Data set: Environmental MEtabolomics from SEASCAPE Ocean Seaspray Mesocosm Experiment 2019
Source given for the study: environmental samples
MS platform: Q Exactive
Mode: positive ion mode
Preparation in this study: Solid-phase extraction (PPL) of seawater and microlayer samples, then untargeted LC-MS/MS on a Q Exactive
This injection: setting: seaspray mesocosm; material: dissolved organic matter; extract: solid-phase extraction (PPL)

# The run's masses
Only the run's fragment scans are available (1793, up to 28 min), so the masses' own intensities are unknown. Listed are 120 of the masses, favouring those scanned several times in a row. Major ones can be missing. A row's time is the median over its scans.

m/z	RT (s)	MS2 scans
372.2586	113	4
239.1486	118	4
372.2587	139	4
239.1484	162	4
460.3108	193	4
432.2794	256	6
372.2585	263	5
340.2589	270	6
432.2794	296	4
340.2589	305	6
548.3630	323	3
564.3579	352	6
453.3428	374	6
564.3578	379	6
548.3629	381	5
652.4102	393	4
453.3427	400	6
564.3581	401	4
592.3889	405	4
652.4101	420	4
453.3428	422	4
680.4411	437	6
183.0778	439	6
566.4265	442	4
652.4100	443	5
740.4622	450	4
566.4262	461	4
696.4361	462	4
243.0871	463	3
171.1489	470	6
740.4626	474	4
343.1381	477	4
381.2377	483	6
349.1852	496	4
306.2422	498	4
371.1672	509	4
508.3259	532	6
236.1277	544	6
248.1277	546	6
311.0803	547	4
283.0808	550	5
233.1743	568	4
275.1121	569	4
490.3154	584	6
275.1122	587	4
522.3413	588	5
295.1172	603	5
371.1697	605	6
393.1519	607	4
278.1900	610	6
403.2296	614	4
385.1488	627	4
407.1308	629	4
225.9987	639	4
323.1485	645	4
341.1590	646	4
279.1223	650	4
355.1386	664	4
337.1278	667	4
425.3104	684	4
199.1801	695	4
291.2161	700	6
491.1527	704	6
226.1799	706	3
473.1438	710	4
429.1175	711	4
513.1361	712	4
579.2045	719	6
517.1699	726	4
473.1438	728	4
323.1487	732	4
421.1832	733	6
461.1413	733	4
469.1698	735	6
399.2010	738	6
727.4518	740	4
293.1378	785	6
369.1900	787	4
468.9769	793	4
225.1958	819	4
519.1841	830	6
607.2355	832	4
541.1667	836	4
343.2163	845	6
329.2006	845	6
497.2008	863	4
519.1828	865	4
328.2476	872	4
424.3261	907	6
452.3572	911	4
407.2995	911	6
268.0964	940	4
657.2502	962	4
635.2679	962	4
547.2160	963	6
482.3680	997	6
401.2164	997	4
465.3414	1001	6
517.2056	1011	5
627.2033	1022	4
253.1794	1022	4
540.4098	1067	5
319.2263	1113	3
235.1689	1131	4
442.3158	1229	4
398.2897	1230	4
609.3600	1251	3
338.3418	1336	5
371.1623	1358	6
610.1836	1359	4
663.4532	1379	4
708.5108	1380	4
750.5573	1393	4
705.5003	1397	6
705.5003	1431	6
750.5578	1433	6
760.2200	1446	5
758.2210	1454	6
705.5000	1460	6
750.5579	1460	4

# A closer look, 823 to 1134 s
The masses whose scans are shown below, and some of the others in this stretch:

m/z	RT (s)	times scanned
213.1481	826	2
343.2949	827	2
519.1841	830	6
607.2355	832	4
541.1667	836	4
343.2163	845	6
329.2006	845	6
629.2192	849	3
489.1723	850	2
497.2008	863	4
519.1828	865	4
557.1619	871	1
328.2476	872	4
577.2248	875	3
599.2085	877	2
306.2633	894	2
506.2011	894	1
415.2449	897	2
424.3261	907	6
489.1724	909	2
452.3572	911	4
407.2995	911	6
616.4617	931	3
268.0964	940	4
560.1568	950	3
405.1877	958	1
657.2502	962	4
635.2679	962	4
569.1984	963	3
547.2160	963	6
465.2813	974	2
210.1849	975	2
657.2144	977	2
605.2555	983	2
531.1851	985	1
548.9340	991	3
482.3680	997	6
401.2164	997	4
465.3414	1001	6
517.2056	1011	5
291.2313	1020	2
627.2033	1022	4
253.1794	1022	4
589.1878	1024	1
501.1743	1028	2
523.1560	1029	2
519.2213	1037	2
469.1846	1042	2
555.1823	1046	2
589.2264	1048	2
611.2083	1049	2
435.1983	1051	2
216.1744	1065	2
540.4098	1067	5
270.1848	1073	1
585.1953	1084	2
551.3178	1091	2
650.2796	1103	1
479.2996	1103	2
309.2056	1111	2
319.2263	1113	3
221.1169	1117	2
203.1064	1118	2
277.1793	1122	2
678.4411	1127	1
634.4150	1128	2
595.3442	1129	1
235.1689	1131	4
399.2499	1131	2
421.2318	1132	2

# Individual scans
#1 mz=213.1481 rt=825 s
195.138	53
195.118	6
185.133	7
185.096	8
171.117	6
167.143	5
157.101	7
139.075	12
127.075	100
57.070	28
The ion is C12H21O3+.
Peaks:
  m/z 195.138 C12H19O2+ loss of H2O
  m/z 167.143 C11H19O+ loss of CH2O2
  m/z 139.075 C8H11O2+ loss of C4H10O
  m/z 127.075 C7H11O2+ loss of C5H10O
  m/z 57.070 C4H9+ loss of C8H12O3

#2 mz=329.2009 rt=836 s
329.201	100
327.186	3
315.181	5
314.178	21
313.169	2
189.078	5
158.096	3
Ion formula probably C23H25N2+.
Peaks:
  m/z 329.201 C23H25N2+ (precursor)
  m/z 314.178 C22H22N2+•
  m/z 313.169 C22H21N2+ loss of CH4
  m/z 158.096 C11H12N+ loss of C12H13N

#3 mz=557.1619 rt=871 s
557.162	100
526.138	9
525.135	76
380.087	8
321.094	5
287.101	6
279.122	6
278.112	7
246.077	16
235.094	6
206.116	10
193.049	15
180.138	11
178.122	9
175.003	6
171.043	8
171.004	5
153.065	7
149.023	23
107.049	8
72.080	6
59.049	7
Likely formula C26H30O12 ([M+Na]+, ion C26H30NaO12+).
Peaks:
  m/z 557.162 C26H30NaO12+ (precursor)
  m/z 525.135 C25H26NaO11+ loss of CH4O
  m/z 321.094 C14H18NaO7+
  m/z 279.122 C15H19O5+
  m/z 235.094 C11H16NaO4+
  m/z 193.049 C10H9O4+
  m/z 171.043 C11H7O2+
  m/z 149.023 C8H5O3+
  m/z 107.049 C7H7O+
  m/z 59.049 C3H7O+

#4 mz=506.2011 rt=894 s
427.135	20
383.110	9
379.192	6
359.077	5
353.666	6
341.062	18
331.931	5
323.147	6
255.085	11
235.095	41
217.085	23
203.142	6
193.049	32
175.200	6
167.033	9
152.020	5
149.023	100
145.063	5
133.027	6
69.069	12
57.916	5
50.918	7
Likely formula C25H28O10 ([M+NH4]+, ion C25H32NO10+).
Peaks:
  m/z 323.147 C17H23O6+ loss of C8H9NO4
  m/z 255.085 C12H15O6+
  m/z 235.095 C13H15O4+
  m/z 217.085 C13H13O3+
  m/z 193.049 C10H9O4+
  m/z 167.033 C8H7O4+
  m/z 152.020 C3H6NO6+
  m/z 149.023 C8H5O3+
  m/z 133.027 C8H5O2+
  m/z 69.069 C5H9+

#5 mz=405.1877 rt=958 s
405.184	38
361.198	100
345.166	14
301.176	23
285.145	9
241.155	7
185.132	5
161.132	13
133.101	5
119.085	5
Likely formula C20H30O7 ([M+Na]+, ion C20H30NaO7+).
Peaks:
  m/z 405.184 C20H30NaO7+ (precursor)
  m/z 361.198 C19H30NaO5+ loss of CO2
  m/z 345.166 C18H26NaO5+ loss of C2H4O2
  m/z 301.176 C17H26NaO3+ loss of C3H4O4
  m/z 285.145 C16H22NaO3+ loss of C4H8O4
  m/z 241.155 C15H22NaO+ loss of C5H8O6
  m/z 185.132 C14H17+
  m/z 161.132 C12H17+
  m/z 133.101 C10H13+
  m/z 119.085 C9H11+

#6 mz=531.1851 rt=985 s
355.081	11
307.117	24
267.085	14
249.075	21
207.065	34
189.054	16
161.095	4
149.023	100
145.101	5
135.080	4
Ion formula probably C27H31O11+.
Peaks:
  m/z 355.081 C19H15O7+ loss of C8H16O4
  m/z 307.117 C16H19O6+
  m/z 267.085 C13H15O6+
  m/z 249.075 C13H13O5+
  m/z 207.065 C11H11O4+
  m/z 189.054 C11H9O3+
  m/z 161.095 C11H13O+
  m/z 149.023 C8H5O3+
  m/z 145.101 C11H13+
  m/z 135.080 C9H11O+

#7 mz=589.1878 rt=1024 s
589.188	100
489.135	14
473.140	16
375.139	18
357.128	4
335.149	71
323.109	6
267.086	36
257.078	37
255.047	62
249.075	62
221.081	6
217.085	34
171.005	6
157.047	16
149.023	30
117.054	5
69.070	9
Likely formula C27H34O13 ([M+Na]+, ion C27H34NaO13+).
Peaks:
  m/z 589.188 C27H34NaO13+ (precursor)
  m/z 489.135 C22H26NaO11+ loss of C5H8O2
  m/z 473.140 C22H26NaO10+ loss of C5H8O3
  m/z 335.149 C18H23O6+
  m/z 323.109 C14H20NaO7+
  m/z 267.086 C13H15O6+
  m/z 257.078 C13H14NaO4+
  m/z 255.047 C9H12NaO7+
  m/z 249.075 C13H13O5+
  m/z 221.081 C12H13O4+
  m/z 217.085 C13H13O3+
  m/z 157.047 C5H10NaO4+
  m/z 149.023 C8H5O3+
  m/z 117.054 C5H9O3+
  m/z 69.070 C5H9+

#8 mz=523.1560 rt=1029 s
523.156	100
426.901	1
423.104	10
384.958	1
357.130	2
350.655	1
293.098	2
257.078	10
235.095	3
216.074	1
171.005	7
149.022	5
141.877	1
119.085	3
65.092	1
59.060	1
Likely formula C26H28O10 ([M+Na]+, ion C26H28NaO10+).
Peaks:
  m/z 523.156 C26H28NaO10+ (precursor)
  m/z 423.104 C21H20NaO8+ loss of C5H8O2
  m/z 357.130 C18H22NaO6+ loss of C8H6O4
  m/z 293.098 C13H18NaO6+
  m/z 257.078 C13H14NaO4+
  m/z 149.022 C8H5O3+
  m/z 119.085 C9H11+

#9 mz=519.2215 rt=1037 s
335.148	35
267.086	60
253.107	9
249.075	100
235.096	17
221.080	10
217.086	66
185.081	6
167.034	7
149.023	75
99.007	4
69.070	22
Precursor ion composition C27H35O10+; no structure assigned.
Peaks:
  m/z 335.148 C18H23O6+ loss of C9H12O4
  m/z 267.086 C13H15O6+
  m/z 253.107 C13H17O5+
  m/z 249.075 C13H13O5+
  m/z 235.096 C13H15O4+
  m/z 221.080 C12H13O4+
  m/z 217.086 C13H13O3+
  m/z 185.081 C9H13O4+
  m/z 167.034 C8H7O4+
  m/z 149.023 C8H5O3+
  m/z 99.007 C4H3O3+
  m/z 69.070 C5H9+

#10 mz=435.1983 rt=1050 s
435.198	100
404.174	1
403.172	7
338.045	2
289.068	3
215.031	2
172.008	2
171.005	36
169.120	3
Likely formula C21H32O8 ([M+Na]+, ion C21H32NaO8+). Likely class: Benzene and substituted derivatives.
Peaks:
  m/z 435.198 C21H32NaO8+ (precursor)
  m/z 403.172 C20H28NaO7+ loss of CH4O
  m/z 289.068 C13H14NaO6+ loss of C8H18O2
  m/z 215.031 C10H8NaO4+
  m/z 169.120 C8H18NaO2+

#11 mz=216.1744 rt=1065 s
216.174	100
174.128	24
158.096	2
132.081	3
The ion is C15H22N+.
Peaks:
  m/z 216.174 C15H22N+ (precursor)
  m/z 174.128 C12H16N+ loss of C3H6
  m/z 158.096 C11H12N+ loss of C4H10
  m/z 132.081 C9H10N+ loss of C6H12

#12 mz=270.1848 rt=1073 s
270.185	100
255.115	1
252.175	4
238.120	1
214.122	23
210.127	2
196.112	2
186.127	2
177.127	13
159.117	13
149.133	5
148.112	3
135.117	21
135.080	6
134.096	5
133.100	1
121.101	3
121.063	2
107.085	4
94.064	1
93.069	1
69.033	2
Likely formula C18H23NO ([M+H]+, ion C18H24NO+).
Peaks:
  m/z 270.185 C18H24NO+ (precursor)
  m/z 252.175 C18H22N+ loss of H2O
  m/z 214.122 C14H16NO+ loss of C4H8
  m/z 210.127 C15H16N+ loss of C3H8O
  m/z 196.112 C14H14N+ loss of C4H10O
  m/z 186.127 C13H16N+ loss of C5H8O
  m/z 177.127 C12H17O+ loss of C6H7N
  m/z 159.117 C12H15+ loss of C6H9NO
  m/z 149.133 C11H17+ loss of C7H7NO
  m/z 148.112 C10H14N+ loss of C8H10O
  m/z 135.117 C10H15+ loss of C8H9NO
  m/z 135.080 C9H11O+ loss of C9H13N
  m/z 134.096 C9H12N+ loss of C9H12O
  m/z 121.101 C9H13+ loss of C9H11NO
  m/z 107.085 C8H11+ loss of C10H13NO
  m/z 94.064 C6H8N+ loss of C12H16O
  m/z 93.069 C7H9+ loss of C11H15NO
  m/z 69.033 C4H5O+

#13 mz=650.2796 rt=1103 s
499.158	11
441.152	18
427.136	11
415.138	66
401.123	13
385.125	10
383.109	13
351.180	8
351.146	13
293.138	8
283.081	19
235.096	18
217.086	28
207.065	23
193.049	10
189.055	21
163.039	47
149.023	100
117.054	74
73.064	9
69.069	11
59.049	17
Likely formula C32H40O13 ([M+NH4]+, ion C32H44NO13+). Likely class: Carboxylic acids and derivatives.
Peaks:
  m/z 415.138 C22H23O8+
  m/z 401.123 C21H21O8+
  m/z 351.180 C19H27O6+
  m/z 351.146 C21H21NO4+•
  m/z 293.138 C16H21O5+
  m/z 283.081 C13H15O7+
  m/z 235.096 C13H15O4+
  m/z 217.086 C13H13O3+
  m/z 207.065 C11H11O4+
  m/z 193.049 C10H9O4+
  m/z 189.055 C11H9O3+
  m/z 163.039 C9H7O3+
  m/z 149.023 C8H5O3+
  m/z 117.054 C5H9O3+
  m/z 73.064 C4H9O+
  m/z 69.069 C5H9+
  m/z 59.049 C3H7O+

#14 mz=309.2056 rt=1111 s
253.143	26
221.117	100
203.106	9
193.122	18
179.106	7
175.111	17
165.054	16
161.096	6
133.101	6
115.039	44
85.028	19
Likely formula C18H28O4 ([M+H]+, ion C18H29O4+).
Peaks:
  m/z 253.143 C14H21O4+ loss of C4H8
  m/z 221.117 C13H17O3+ loss of C5H12O
  m/z 193.122 C12H17O2+ loss of C6H12O2
  m/z 179.106 C11H15O2+ loss of C7H14O2
  m/z 175.111 C12H15O+ loss of C6H14O3
  m/z 165.054 C9H9O3+ loss of C9H20O
  m/z 161.096 C11H13O+ loss of C7H16O3
  m/z 133.101 C10H13+ loss of C8H16O4
  m/z 115.039 C5H7O3+ loss of C13H22O
  m/z 85.028 C4H5O2+

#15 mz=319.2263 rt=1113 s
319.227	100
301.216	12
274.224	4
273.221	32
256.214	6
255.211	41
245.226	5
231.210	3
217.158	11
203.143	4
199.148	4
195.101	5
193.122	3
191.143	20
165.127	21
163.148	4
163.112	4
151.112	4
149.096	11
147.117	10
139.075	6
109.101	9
Level 3: related to the [M+H-H2O]+ ion of 7-hydroxy-1,4a-dimethyl-9-oxo-7-propan-2-yl-2,3,4,4b,5,6,10,10a-octahydrophenanthrene-1-carboxylic acid, CC(C)C1(O)C=C2C(=O)CC3C(C)(C(=O)O)CCCC3(C)C2CC1, with +H2 (+2.0157 Da). 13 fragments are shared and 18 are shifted. That gives C20H31O3+. Suggests two more hydrogens (a reduced form). The formula is firmer than the structure.
Peaks:
  m/z 319.227 C20H31O3+ (precursor)
  m/z 301.216 C20H29O2+ loss of H2O
  m/z 273.221 C19H29O+ loss of CH2O2
  m/z 255.211 C19H27+ loss of CH2O2 + H2O
  m/z 245.226 C18H29+ loss of C2H2O3
  m/z 231.210 C17H27+ loss of C3H4O3
  m/z 217.158 C15H21O+ loss of C5H10O2
  m/z 203.143 C14H19O+ loss of C6H12O2
  m/z 199.148 C15H19+ loss of C5H12O3
  m/z 191.143 C13H19O+ loss of C7H12O2
  m/z 165.127 C11H17O+ loss of C9H14O2
  m/z 163.148 C12H19+ loss of C8H12O3
  m/z 163.112 C11H15O+ loss of C9H16O2
  m/z 151.112 C10H15O+ loss of C10H16O2
  m/z 149.096 C10H13O+ loss of C10H18O2
  m/z 147.117 C11H15+ loss of C9H16O3
  m/z 139.075 C8H11O2+ loss of C12H20O
  m/z 109.101 C8H13+

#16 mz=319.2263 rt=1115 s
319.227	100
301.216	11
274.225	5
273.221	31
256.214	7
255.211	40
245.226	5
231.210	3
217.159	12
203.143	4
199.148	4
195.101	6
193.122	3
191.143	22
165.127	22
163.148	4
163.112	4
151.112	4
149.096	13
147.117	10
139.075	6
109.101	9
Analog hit: 7-hydroxy-1,4a-dimethyl-9-oxo-7-propan-2-yl-2,3,4,4b,5,6,10,10a-octahydrophenanthrene-1-carboxylic acid | CC(C)C1(O)C=C2C(=O)CC3C(C)(C(=O)O)CCCC3(C)C2CC1 | [M+H-H2O]+ | delta +2.0157 | +H2. (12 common, 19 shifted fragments) Ion formula C20H31O3+. Reads as two more hydrogens (a reduced form). The link is tentative.
Peaks:
  m/z 319.227 C20H31O3+ (precursor)
  m/z 301.216 C20H29O2+ loss of H2O
  m/z 273.221 C19H29O+ loss of CH2O2
  m/z 255.211 C19H27+ loss of CH2O2 + H2O
  m/z 245.226 C18H29+ loss of C2H2O3
  m/z 231.210 C17H27+ loss of C3H4O3
  m/z 217.159 C15H21O+ loss of C5H10O2
  m/z 203.143 C14H19O+ loss of C6H12O2
  m/z 199.148 C15H19+ loss of C5H12O3
  m/z 191.143 C13H19O+ loss of C7H12O2
  m/z 165.127 C11H17O+ loss of C9H14O2
  m/z 163.148 C12H19+ loss of C8H12O3
  m/z 163.112 C11H15O+ loss of C9H16O2
  m/z 151.112 C10H15O+ loss of C10H16O2
  m/z 149.096 C10H13O+ loss of C10H18O2
  m/z 147.117 C11H15+ loss of C9H16O3
  m/z 139.075 C8H11O2+ loss of C12H20O
  m/z 109.101 C8H13+

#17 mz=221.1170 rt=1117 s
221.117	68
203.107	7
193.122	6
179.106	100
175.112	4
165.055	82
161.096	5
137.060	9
The ion is C13H17O3+.
Peaks:
  m/z 221.117 C13H17O3+ (precursor)
  m/z 203.107 C13H15O2+ loss of H2O
  m/z 193.122 C12H17O2+ loss of CO
  m/z 179.106 C11H15O2+ loss of C2H2O
  m/z 175.112 C12H15O+ loss of CH2O2
  m/z 165.055 C9H9O3+ loss of C4H8
  m/z 161.096 C11H13O+ loss of C2H4O2
  m/z 137.060 C8H9O2+ loss of C5H8O

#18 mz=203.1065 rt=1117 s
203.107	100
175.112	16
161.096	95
The ion is C13H15O2+.
Peaks:
  m/z 203.107 C13H15O2+ (precursor)
  m/z 175.112 C12H15O+ loss of CO
  m/z 161.096 C11H13O+ loss of C2H2O

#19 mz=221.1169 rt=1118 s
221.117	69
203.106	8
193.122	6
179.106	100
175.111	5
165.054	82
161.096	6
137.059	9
The ion is C13H17O3+.
Peaks:
  m/z 221.117 C13H17O3+ (precursor)
  m/z 203.106 C13H15O2+ loss of H2O
  m/z 193.122 C12H17O2+ loss of CO
  m/z 179.106 C11H15O2+ loss of C2H2O
  m/z 175.111 C12H15O+ loss of CH2O2
  m/z 165.054 C9H9O3+ loss of C4H8
  m/z 161.096 C11H13O+ loss of C2H4O2
  m/z 137.059 C8H9O2+ loss of C5H8O

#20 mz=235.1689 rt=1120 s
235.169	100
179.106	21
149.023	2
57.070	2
Likely formula C15H22O2 ([M+H]+, ion C15H23O2+).
Chance of each structure for C15H22O2 [M+H]+:
  CCc1ccc(C(=O)OC(CC)C(C)C)cc1, p=0.21
  none of these, p=0.79
Peaks:
  m/z 235.169 C15H23O2+ (precursor)
  m/z 179.106 C11H15O2+ loss of C4H8
  m/z 57.070 C4H9+ loss of C11H14O2

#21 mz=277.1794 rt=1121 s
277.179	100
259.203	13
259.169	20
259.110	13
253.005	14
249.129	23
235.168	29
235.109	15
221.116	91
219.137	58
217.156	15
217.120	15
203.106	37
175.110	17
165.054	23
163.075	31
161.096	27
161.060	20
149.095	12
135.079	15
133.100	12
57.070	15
The ion is C17H25O3+.
Peaks:
  m/z 277.179 C17H25O3+ (precursor)
  m/z 259.169 C17H23O2+ loss of H2O
  m/z 221.116 C13H17O3+ loss of C4H8
  m/z 219.137 C14H19O2+ loss of C3H6O
  m/z 203.106 C13H15O2+ loss of C4H10O
  m/z 165.054 C9H9O3+ loss of C8H16
  m/z 163.075 C10H11O2+ loss of C7H14O
  m/z 161.096 C11H13O+ loss of C6H12O2
  m/z 149.095 C10H13O+ loss of C7H12O2
  m/z 135.079 C9H11O+ loss of C8H14O2
  m/z 133.100 C10H13+ loss of C7H12O3
  m/z 57.070 C4H9+

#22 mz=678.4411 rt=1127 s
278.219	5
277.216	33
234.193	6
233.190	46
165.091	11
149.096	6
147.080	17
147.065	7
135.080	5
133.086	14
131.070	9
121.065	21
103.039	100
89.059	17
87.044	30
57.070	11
Likely formula C34H60O12 ([M+NH4]+, ion C34H64NO12+).
Chance of each structure for C34H60O12 [M+NH4]+:
  CC(C)(C)CC(C)(C)c1ccc(OCCOCCOCCOCCOCCOCCOCCOCCOCCOCC(=O)O)cc1 (in silico), p=0.13
  CCCCCCCCc1ccc(OCCOCCOCCOCCOCCOCCOCCOCCOCCOCC(=O)O)cc1, p=0.09
  none of these, p=0.78
Peaks:
  m/z 277.216 C18H29O2+
  m/z 233.190 C16H25O+
  m/z 165.091 C10H13O2+
  m/z 149.096 C10H13O+
  m/z 147.080 C10H11O+
  m/z 147.065 C6H11O4+
  m/z 135.080 C9H11O+
  m/z 133.086 C6H13O3+
  m/z 131.070 C6H11O3+
  m/z 121.065 C8H9O+
  m/z 103.039 C4H7O3+
  m/z 89.059 C4H9O2+
  m/z 87.044 C4H7O2+
  m/z 57.070 C4H9+

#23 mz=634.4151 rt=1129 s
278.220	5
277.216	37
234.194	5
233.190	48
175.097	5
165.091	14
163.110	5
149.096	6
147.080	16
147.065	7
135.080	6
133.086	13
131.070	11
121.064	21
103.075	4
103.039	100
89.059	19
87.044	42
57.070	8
Likely formula C32H56O11 ([M+NH4]+, ion C32H60NO11+). Likely class: Benzene and substituted derivatives.
Chance of each structure for C32H56O11 [M+NH4]+:
  CC(C)(C)CC(C)(C)c1ccc(OCCOCCOCCOCCOCCOCCOCCOCCOCC(=O)O)cc1 (in silico), p=0.09
  CCCCCCCCc1ccccc1OCCOCCOCCOCCOCCOCCOCCOCCOCC(=O)O, p=0.06
  CCCCCCCCc1ccc(OCCOCCOCCOCCOCCOCCOCCOCCOCC(=O)O)cc1, p=0.03
  none of these, p=0.82
Peaks:
  m/z 277.216 C18H29O2+
  m/z 233.190 C16H25O+
  m/z 175.097 C8H15O4+
  m/z 165.091 C10H13O2+
  m/z 163.110 C11H15O+
  m/z 149.096 C10H13O+
  m/z 147.080 C10H11O+
  m/z 147.065 C6H11O4+
  m/z 135.080 C9H11O+
  m/z 133.086 C6H13O3+
  m/z 131.070 C6H11O3+
  m/z 121.064 C8H9O+
  m/z 103.075 C5H11O2+
  m/z 103.039 C4H7O3+
  m/z 89.059 C4H9O2+
  m/z 87.044 C4H7O2+
  m/z 57.070 C4H9+

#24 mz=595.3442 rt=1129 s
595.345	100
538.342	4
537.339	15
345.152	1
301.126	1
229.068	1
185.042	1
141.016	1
Likely formula C30H52O10 ([M+Na]+, ion C30H52NaO10+).
Chance of each structure for C30H52O10 [M+Na]+:
  CCCCCCCCc1ccc(OCCOCCOCCOCCOCCOCCOCCOCC(=O)O)cc1, p=0.34
  CC(C)(C)CC(C)(C)c1ccc(OCCOCCOCCOCCOCCOCCOCCOCC(=O)O)cc1 (in silico), p=0.10
  none of these, p=0.56
Peaks:
  m/z 595.345 C30H52NaO10+ (precursor)
  m/z 537.339 C28H50NaO8+ loss of C2H2O2
  m/z 345.152 C14H26NaO8+
  m/z 301.126 C12H22NaO7+
  m/z 229.068 C8H14NaO6+
  m/z 185.042 C6H10NaO5+
  m/z 141.016 C4H6NaO4+

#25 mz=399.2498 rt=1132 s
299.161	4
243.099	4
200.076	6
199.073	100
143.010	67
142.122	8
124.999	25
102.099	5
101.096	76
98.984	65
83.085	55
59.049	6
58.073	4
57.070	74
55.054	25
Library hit: Tri(butoxyethyl)phosphate; C18H39O7P; [M+H]+; CCCCOCCOP(=O)(OCCOCCCC)OCCOCCCC. Belongs to Organic acids and derivatives > Organic phosphoric acids and derivatives.
Peaks:
  m/z 299.161 C12H28O6P+ loss of C6H12O
  m/z 243.099 C8H20O6P+ loss of C10H20O
  m/z 199.073 C6H16O5P+
  m/z 143.010 C2H8O5P+
  m/z 124.999 C2H6O4P+
  m/z 101.096 C6H13O+
  m/z 98.984 H4O4P+
  m/z 83.085 C6H11+
  m/z 59.049 C3H7O+
  m/z 57.070 C4H9+
  m/z 55.054 C4H7+

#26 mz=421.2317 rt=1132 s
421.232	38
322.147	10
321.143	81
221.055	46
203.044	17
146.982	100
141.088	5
Elutes with scan 25, and the two masses fit one molecule, C18H39O7P, as [M+H]+ there and [M+Na]+ here. That would make the ion C18H39NaO7P+.
Chance of each structure for C18H39O7P [M+Na]+:
  Tri(butoxyethyl)phosphate, CCCCOCCOP(=O)(OCCOCCCC)OCCOCCCC, p=0.17
  none of these, p=0.83
Peaks:
  m/z 421.232 C18H39NaO7P+ (precursor)
  m/z 321.143 C12H27NaO6P+ loss of C6H12O
  m/z 221.055 C6H15NaO5P+
  m/z 203.044 C6H13NaO4P+
  m/z 146.982 C2H5NaO4P+
  m/z 141.088 C6H14NaO2+

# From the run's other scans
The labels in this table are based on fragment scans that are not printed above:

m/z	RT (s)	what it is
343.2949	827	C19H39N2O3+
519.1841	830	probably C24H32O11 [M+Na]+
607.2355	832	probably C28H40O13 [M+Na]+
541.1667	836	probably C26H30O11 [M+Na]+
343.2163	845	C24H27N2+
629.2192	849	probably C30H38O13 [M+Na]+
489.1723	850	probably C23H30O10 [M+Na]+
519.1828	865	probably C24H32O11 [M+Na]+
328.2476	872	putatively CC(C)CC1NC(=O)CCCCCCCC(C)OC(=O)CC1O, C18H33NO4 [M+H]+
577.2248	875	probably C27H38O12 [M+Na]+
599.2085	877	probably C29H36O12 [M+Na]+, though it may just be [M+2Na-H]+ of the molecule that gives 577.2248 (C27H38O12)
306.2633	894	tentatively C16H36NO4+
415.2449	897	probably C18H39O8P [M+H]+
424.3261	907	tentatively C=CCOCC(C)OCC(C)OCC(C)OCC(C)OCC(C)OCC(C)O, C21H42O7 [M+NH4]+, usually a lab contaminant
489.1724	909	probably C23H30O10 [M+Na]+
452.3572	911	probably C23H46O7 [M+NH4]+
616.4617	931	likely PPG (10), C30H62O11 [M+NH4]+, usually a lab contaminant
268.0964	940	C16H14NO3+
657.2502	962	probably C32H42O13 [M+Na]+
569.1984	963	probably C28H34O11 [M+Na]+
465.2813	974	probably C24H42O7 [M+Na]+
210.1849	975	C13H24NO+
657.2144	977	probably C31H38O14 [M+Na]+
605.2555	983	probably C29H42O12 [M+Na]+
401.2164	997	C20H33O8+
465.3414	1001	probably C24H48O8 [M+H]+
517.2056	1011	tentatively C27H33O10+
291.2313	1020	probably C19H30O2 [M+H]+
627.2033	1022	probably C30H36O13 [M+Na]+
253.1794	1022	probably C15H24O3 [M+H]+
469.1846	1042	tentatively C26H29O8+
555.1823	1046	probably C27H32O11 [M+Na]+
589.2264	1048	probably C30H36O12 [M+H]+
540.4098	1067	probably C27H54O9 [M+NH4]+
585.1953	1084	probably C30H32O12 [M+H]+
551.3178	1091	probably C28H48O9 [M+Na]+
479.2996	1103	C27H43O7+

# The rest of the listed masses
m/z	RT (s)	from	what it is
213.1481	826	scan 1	C12H21O3+
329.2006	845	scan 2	tentatively C23H25N2+
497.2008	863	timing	probably [M+H]+ of the molecule that gives 519.1828 (C24H32O11)
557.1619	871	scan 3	probably C26H30O12 [M+Na]+
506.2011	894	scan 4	probably C25H28O10 [M+NH4]+
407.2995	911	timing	probably [M+H]+ of the molecule that gives 424.3261 (tentatively C=CCOCC(C)OCC(C)OCC(C)OCC(C)OCC(C)OCC(C)O), usually a lab contaminant
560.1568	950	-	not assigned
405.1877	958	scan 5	probably C20H30O7 [M+Na]+
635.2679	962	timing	probably [M+H]+ of the molecule that gives 657.2502 (C32H42O13)
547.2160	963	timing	probably [M+H]+ of the molecule that gives 569.1984 (C28H34O11)
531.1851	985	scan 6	tentatively C27H31O11+
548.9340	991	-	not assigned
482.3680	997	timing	probably [M+NH4]+ of the molecule that gives 465.3414 (C24H48O8)
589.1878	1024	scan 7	probably C27H34O13 [M+Na]+
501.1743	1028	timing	probably [M+H]+ of the molecule that gives 523.1560 (C26H28O10)
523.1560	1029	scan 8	probably C26H28O10 [M+Na]+
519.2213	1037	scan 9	C27H35O10+
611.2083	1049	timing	probably [M+Na]+ of the molecule that gives 589.2264 (C30H36O12)
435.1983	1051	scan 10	probably C21H32O8 [M+Na]+
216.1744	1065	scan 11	C15H22N+
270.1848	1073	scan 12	probably C18H23NO [M+H]+
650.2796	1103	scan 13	probably C32H40O13 [M+NH4]+
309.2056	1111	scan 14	probably C18H28O4 [M+H]+
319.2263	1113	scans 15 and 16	C20H31O3+
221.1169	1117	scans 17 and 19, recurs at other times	C13H17O3+ (perhaps background, or a peak's tail)
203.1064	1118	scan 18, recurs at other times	C13H15O2+ (perhaps background, or a peak's tail)
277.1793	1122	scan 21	C17H25O3+
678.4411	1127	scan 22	probably C34H60O12 [M+NH4]+
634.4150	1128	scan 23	probably C32H56O11 [M+NH4]+
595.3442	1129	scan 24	probably C30H52O10 [M+Na]+
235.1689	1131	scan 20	probably C15H22O2 [M+H]+
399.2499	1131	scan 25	putatively Tri(butoxyethyl)phosphate, C18H39O7P [M+H]+, usually a lab contaminant
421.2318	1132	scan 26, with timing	probably [M+Na]+ of the molecule that gives 399.2499 (putatively Tri(butoxyethyl)phosphate), usually a lab contaminant

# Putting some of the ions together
- At 865 s, 2 masses probably come from one molecule, C24H32O11: 519.1828 [M+Na]+ and 497.2008 [M+H]+.
- At 907 s, 2 masses probably come from one molecule, tentatively C=CCOCC(C)OCC(C)OCC(C)OCC(C)OCC(C)OCC(C)O (C21H42O7), usually a lab contaminant: 424.3261 [M+NH4]+ and 407.2995 [M+H]+.
- At 962 s, 2 masses probably come from one molecule, C32H42O13: 657.2502 [M+Na]+ and 635.2679 [M+H]+.
- At 963 s, 2 masses probably come from one molecule, C28H34O11: 569.1984 [M+Na]+ and 547.2160 [M+H]+.
- At 1001 s, 2 masses probably come from one molecule, C24H48O8: 465.3414 [M+H]+ and 482.3680 [M+NH4]+.
- At 1029 s, 2 masses probably come from one molecule, C26H28O10: 523.1560 [M+Na]+ and 501.1743 [M+H]+.
- At 1048 s, 2 masses probably come from one molecule, C30H36O12: 589.2264 [M+H]+ and 611.2083 [M+Na]+.
- At 1131 s, 2 masses probably come from one molecule, putatively Tri(butoxyethyl)phosphate (C18H39O7P), usually a lab contaminant: 399.2499 [M+H]+ and 421.2318 [M+Na]+.